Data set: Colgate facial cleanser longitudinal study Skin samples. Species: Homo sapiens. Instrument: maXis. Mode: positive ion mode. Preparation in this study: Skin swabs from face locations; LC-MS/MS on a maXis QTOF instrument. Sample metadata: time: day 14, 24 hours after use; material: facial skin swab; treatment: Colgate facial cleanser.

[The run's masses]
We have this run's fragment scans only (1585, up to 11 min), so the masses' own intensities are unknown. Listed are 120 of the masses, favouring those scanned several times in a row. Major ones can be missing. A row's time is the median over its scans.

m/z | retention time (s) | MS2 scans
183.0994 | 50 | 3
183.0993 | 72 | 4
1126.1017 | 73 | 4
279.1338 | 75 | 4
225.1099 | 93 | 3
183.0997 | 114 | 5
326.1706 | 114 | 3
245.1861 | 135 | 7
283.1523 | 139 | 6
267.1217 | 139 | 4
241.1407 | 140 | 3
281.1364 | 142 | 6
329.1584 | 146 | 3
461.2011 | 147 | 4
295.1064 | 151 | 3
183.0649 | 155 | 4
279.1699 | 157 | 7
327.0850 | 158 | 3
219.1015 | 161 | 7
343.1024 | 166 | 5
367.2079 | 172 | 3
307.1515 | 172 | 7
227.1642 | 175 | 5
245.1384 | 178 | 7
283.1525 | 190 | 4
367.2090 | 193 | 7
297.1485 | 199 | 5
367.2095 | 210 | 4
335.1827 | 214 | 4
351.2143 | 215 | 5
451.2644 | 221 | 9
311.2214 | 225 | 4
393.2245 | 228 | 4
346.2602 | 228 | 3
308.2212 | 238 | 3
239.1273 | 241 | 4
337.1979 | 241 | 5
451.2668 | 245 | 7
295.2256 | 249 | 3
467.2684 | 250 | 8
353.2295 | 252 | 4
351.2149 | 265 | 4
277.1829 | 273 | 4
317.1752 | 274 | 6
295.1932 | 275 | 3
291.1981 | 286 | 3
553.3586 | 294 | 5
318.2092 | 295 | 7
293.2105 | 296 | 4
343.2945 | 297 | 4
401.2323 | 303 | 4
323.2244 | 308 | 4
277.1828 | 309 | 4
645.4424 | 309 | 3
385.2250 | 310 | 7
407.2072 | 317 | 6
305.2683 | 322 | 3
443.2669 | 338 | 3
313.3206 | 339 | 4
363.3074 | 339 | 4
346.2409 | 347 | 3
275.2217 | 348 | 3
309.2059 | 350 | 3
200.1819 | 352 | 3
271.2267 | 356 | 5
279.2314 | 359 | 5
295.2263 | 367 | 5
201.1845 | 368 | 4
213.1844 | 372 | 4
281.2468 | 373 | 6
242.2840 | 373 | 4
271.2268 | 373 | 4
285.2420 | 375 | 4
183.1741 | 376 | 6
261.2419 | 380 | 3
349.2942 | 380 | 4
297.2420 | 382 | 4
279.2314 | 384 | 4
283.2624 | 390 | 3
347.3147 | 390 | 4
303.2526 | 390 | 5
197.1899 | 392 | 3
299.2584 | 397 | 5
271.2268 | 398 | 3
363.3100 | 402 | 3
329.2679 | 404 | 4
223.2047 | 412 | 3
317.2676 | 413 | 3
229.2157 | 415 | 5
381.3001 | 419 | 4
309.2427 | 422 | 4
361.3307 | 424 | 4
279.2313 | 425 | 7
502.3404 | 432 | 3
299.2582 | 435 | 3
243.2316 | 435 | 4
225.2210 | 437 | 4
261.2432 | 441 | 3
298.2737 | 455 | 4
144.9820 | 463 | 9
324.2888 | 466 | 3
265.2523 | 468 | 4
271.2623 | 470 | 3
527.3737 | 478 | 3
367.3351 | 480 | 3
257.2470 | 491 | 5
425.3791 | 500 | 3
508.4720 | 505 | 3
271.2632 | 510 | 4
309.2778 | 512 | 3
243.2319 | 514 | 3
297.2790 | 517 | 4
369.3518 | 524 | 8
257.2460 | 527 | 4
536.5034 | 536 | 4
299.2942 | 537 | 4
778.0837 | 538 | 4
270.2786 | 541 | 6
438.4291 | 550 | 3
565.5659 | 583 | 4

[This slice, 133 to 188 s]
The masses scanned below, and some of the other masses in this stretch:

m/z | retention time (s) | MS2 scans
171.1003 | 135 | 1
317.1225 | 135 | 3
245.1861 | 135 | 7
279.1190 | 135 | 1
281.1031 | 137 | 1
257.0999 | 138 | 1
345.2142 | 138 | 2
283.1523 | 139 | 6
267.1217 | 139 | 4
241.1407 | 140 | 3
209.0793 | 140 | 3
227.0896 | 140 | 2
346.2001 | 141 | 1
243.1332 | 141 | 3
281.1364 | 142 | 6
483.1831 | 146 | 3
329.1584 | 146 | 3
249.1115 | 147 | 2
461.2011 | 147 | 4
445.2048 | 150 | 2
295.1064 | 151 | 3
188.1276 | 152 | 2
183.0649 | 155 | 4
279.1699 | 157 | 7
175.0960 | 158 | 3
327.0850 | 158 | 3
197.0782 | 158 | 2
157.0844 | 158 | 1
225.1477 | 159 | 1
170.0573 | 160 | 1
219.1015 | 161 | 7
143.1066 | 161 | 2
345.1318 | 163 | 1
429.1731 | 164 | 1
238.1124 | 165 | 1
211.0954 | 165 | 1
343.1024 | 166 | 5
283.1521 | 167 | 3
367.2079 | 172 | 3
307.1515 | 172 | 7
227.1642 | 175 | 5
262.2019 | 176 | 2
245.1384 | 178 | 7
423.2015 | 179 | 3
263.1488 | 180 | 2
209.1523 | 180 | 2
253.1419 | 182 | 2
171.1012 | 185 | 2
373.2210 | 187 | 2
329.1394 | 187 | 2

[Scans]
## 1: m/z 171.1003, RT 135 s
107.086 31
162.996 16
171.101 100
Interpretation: Tentative composition C9H15O3+. Possibly formed in the source. Confidence 0.74.
Annotated peaks: 171.101 = precursor | 107.086 = C8H11+

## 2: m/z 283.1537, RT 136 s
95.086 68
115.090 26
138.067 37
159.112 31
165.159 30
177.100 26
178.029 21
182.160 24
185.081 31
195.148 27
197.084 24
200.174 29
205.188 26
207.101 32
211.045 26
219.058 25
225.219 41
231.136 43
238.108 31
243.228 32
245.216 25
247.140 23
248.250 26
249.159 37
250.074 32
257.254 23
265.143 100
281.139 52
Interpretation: Mass differences fit H2O to 265.143. Ranked ion formulas (unconfirmed): C15H23O5+ 0.76; C16H19N4O+ 0.10. The first would be C15H22O5 as [M+H]+. If C15H23O5+: fragments: 265.143 C15H21O4+, 207.101 C12H15O3+, 185.081 C9H13O4+, 95.086 C7H11+.

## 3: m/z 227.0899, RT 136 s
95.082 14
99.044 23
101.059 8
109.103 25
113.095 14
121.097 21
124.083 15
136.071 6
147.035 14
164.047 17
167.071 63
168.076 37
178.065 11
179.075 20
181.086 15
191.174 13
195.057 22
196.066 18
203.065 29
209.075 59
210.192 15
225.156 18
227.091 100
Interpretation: Ion formula C11H15O5+; adduct and structure open. A better scan would help confirm this.

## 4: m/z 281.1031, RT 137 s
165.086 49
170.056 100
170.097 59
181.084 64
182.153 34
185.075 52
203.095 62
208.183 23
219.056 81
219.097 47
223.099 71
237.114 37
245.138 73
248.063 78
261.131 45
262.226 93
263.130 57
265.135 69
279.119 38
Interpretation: Tentative composition C14H17O6+. A better scan would help confirm this. Much of the strong signal is not assigned to this ion.

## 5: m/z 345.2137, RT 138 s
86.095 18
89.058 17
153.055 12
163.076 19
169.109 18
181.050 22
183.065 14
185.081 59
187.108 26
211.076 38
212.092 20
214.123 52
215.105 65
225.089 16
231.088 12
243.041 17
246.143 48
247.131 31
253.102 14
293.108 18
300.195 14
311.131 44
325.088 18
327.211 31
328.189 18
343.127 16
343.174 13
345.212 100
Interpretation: Ion C15H29N4O5+, likely [M+H]+ of C15H28N4O5; structure open. A better scan would help confirm this. Confidence 0.87.
Annotated peaks: 345.212 = precursor | 246.143 = C10H20N3O4+ | 214.123 = C14H16NO+ | 212.092 = C10H14NO4+ | 187.108 = C8H15N2O3+ | 169.109 = C7H13N4O+ | 163.076 = C10H11O2+ | 153.055 = C8H9O3+

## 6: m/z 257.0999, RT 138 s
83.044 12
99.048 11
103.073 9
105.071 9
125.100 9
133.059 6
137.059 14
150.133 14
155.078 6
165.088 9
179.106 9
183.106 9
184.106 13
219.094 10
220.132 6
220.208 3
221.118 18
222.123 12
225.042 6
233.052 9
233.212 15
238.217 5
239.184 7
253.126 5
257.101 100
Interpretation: Tentative composition C11H14N4NaO2+.

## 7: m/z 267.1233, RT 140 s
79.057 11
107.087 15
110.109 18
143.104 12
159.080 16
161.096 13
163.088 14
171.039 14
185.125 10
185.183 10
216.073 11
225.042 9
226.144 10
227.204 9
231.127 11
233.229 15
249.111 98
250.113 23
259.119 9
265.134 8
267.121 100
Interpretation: Ion C14H19O5+, likely [M+H]+ of C14H18O5; structure open. A better scan would help confirm this. Confidence 0.75.
Annotated peaks: 267.121 = precursor | 249.111 = C14H17O4+ | 161.096 = C11H13O+ | 159.080 = C11H11O+ | 107.087 = C8H11+

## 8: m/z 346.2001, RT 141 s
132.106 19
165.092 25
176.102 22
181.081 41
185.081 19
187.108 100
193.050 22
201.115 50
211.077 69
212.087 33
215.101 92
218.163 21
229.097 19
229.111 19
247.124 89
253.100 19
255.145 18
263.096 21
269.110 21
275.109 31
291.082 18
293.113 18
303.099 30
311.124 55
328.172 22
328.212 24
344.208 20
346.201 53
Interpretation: Tentative composition C20H28NO4+. Much of the strong signal is not assigned to this ion.

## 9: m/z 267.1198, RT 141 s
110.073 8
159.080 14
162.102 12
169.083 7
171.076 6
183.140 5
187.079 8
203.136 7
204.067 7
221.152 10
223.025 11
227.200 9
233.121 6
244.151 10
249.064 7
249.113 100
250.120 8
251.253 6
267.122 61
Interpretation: Ion C14H19O5+, likely [M+H]+ of C14H18O5; structure open. A better scan would help confirm this. Confidence 0.74.
Annotated peaks: 267.122 = precursor | 249.113 = C14H17O4+ | 159.080 = C11H11O+

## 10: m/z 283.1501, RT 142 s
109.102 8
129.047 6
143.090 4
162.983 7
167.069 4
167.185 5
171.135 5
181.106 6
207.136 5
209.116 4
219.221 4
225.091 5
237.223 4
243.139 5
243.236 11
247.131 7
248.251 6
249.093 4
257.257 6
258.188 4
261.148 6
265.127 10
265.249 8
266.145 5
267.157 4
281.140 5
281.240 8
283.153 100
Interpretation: Mass differences fit 2 H2O to 247.131.

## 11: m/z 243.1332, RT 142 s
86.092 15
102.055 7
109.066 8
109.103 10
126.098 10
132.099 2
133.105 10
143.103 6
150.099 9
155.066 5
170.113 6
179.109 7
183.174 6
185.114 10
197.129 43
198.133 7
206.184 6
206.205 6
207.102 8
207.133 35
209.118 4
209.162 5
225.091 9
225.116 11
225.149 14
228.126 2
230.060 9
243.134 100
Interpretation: Ion C11H19N2O4+, likely [M+H]+ of C11H18N2O4; structure open.

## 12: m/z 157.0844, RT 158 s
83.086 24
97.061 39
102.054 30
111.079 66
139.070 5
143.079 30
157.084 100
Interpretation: Mass differences fit CH2O2 to 111.079. Low-mass fragments fit 102.054 C4H8NO2+.

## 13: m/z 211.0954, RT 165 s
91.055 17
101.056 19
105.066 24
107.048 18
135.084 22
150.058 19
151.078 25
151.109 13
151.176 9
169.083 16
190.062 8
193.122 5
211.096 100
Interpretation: Tentative composition C11H15O4+. This spectrum alone may not be enough to confirm it.

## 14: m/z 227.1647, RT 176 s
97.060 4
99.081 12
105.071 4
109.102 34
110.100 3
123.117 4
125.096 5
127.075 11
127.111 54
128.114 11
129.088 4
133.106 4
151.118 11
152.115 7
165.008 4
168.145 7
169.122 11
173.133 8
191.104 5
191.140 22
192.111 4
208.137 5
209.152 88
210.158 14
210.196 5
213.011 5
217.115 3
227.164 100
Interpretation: Ion C13H23O3+, likely [M+H]+ of C13H22O3; structure open. Confidence 0.91.
Annotated peaks: 227.164 = precursor | 209.152 = C13H21O2+ | 173.133 = C13H17+ | 169.122 = C10H17O2+ | 127.111 = C8H15O+ | 127.075 = C7H11O2+ | 125.096 = C8H13O+ | 123.117 = C9H15+ | 109.102 = C8H13+ | 99.081 = C6H11O+

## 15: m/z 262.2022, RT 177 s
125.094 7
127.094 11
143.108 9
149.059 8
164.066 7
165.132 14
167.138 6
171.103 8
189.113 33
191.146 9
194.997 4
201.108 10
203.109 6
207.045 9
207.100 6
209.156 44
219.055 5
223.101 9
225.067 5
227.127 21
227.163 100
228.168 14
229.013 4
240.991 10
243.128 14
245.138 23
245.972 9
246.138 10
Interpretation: Ion formula C13H28NO4+; adduct and structure open. A better scan would help confirm this.

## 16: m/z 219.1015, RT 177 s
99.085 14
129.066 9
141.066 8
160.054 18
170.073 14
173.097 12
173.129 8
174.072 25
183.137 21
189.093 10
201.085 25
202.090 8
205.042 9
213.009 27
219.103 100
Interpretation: Ion formula C13H15O3+; adduct and structure open. A better scan would help confirm this.

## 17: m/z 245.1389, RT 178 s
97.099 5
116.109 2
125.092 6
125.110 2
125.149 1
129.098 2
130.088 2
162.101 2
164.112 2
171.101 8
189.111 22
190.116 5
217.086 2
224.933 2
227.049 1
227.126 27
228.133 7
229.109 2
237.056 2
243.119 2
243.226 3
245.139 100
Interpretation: Tentative composition C12H21O5+. A better scan would help confirm this. Confidence 0.83.
Annotated peaks: 245.139 = precursor | 227.126 = C12H19O4+ | 189.111 = C9H17O4+ | 171.101 = C9H15O3+

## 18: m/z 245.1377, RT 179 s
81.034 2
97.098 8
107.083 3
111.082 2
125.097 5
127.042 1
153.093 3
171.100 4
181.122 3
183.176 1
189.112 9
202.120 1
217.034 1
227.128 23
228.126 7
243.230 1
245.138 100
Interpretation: Ion formula C12H21O5+; adduct and structure open. A better scan would help confirm this. Confidence 0.97.
Annotated peaks: 245.138 = precursor | 227.128 = C12H19O4+ | 189.112 = C9H17O4+ | 181.122 = C11H17O2+ | 171.100 = C9H15O3+ | 125.097 = C8H13O+ | 81.034 = C5H5O+

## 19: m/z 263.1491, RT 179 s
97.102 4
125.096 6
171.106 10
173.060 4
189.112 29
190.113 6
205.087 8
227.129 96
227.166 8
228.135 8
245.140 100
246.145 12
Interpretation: Ion formula C12H23O6+; adduct and structure open. A better scan would help confirm this.

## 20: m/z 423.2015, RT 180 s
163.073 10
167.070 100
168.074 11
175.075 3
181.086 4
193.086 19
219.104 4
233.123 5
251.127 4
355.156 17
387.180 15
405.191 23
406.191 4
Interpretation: [M+H]+ of C22H30O8; best candidate, uncertain: 5,5'-Dimethoxysecoisolariciresinol, COc1cc(CC(CO)C(CO)Cc2cc(OC)c(O)c(OC)c2)cc(OC)c1O. Confidence 0.58.
Structure candidates for C22H30O8 [M+H]+, most likely first: 5,5'-Dimethoxysecoisolariciresinol, COc1cc(CC(CO)C(CO)Cc2cc(OC)c(O)c(OC)c2)cc(OC)c1O, p=0.58 | something else, p=0.42
Annotated peaks: 405.191 = C22H29O7+ | 387.180 = C22H27O6+ | 355.156 = C21H23O5+ | 251.127 = C14H19O4+ | 193.086 = C11H13O3+ | 167.070 = C9H11O3+

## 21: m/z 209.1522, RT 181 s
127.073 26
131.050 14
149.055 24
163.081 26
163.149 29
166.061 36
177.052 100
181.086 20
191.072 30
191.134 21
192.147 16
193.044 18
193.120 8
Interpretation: Tentative composition C13H21O2+. A better scan would help confirm this.

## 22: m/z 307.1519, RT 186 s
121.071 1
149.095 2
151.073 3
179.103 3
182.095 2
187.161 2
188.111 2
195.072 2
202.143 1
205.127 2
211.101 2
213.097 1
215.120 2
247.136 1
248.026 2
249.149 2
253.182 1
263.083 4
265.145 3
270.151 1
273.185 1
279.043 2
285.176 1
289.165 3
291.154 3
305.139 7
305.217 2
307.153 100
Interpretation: Tentative composition C15H24NaO5+. A better scan would help confirm this.

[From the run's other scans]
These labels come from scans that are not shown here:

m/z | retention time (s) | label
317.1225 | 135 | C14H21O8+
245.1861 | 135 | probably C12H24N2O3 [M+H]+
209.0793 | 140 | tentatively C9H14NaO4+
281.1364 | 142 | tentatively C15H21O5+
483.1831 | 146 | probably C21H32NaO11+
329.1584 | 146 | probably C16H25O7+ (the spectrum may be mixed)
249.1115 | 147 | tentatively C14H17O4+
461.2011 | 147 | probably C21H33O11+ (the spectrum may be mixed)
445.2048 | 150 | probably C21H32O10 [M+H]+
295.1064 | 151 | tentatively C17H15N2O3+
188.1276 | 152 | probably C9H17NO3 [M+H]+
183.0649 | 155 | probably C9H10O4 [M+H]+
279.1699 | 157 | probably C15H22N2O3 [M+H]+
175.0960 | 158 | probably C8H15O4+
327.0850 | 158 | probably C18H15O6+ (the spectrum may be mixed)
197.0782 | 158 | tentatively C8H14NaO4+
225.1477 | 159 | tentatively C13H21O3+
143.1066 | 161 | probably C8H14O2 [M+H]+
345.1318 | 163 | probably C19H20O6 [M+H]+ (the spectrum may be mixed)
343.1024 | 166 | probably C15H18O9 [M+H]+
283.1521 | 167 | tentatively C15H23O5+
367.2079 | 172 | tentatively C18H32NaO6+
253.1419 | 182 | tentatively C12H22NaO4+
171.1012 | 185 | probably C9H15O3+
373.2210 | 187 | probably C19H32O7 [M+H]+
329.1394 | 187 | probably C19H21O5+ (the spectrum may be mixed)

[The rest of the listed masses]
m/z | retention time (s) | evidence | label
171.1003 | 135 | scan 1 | tentatively C9H15O3+
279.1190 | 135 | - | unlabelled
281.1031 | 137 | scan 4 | tentatively C14H17O6+ (the spectrum may be mixed)
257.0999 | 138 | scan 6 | tentatively C11H14N4NaO2+
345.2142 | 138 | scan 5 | probably C15H28N4O5 [M+H]+
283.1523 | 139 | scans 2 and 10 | unlabelled
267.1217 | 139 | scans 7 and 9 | probably C14H18O5 [M+H]+
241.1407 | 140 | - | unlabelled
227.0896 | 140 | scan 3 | probably C11H15O5+
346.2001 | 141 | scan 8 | tentatively C20H28NO4+ (the spectrum may be mixed)
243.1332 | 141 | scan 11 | probably C11H18N2O4 [M+H]+
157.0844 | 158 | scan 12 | unlabelled
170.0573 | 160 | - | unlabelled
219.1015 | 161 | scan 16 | probably C13H15O3+
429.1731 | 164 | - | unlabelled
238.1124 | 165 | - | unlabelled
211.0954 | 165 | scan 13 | tentatively C11H15O4+
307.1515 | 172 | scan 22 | tentatively C15H24NaO5+
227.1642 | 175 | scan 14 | probably C13H22O3 [M+H]+
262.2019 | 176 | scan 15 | probably C13H28NO4+
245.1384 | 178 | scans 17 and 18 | tentatively C12H21O5+
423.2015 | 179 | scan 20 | tentatively 5,5'-Dimethoxysecoisolariciresinol, C22H30O8 [M+H]+
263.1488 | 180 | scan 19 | probably C12H23O6+
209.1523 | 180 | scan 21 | tentatively C13H21O2+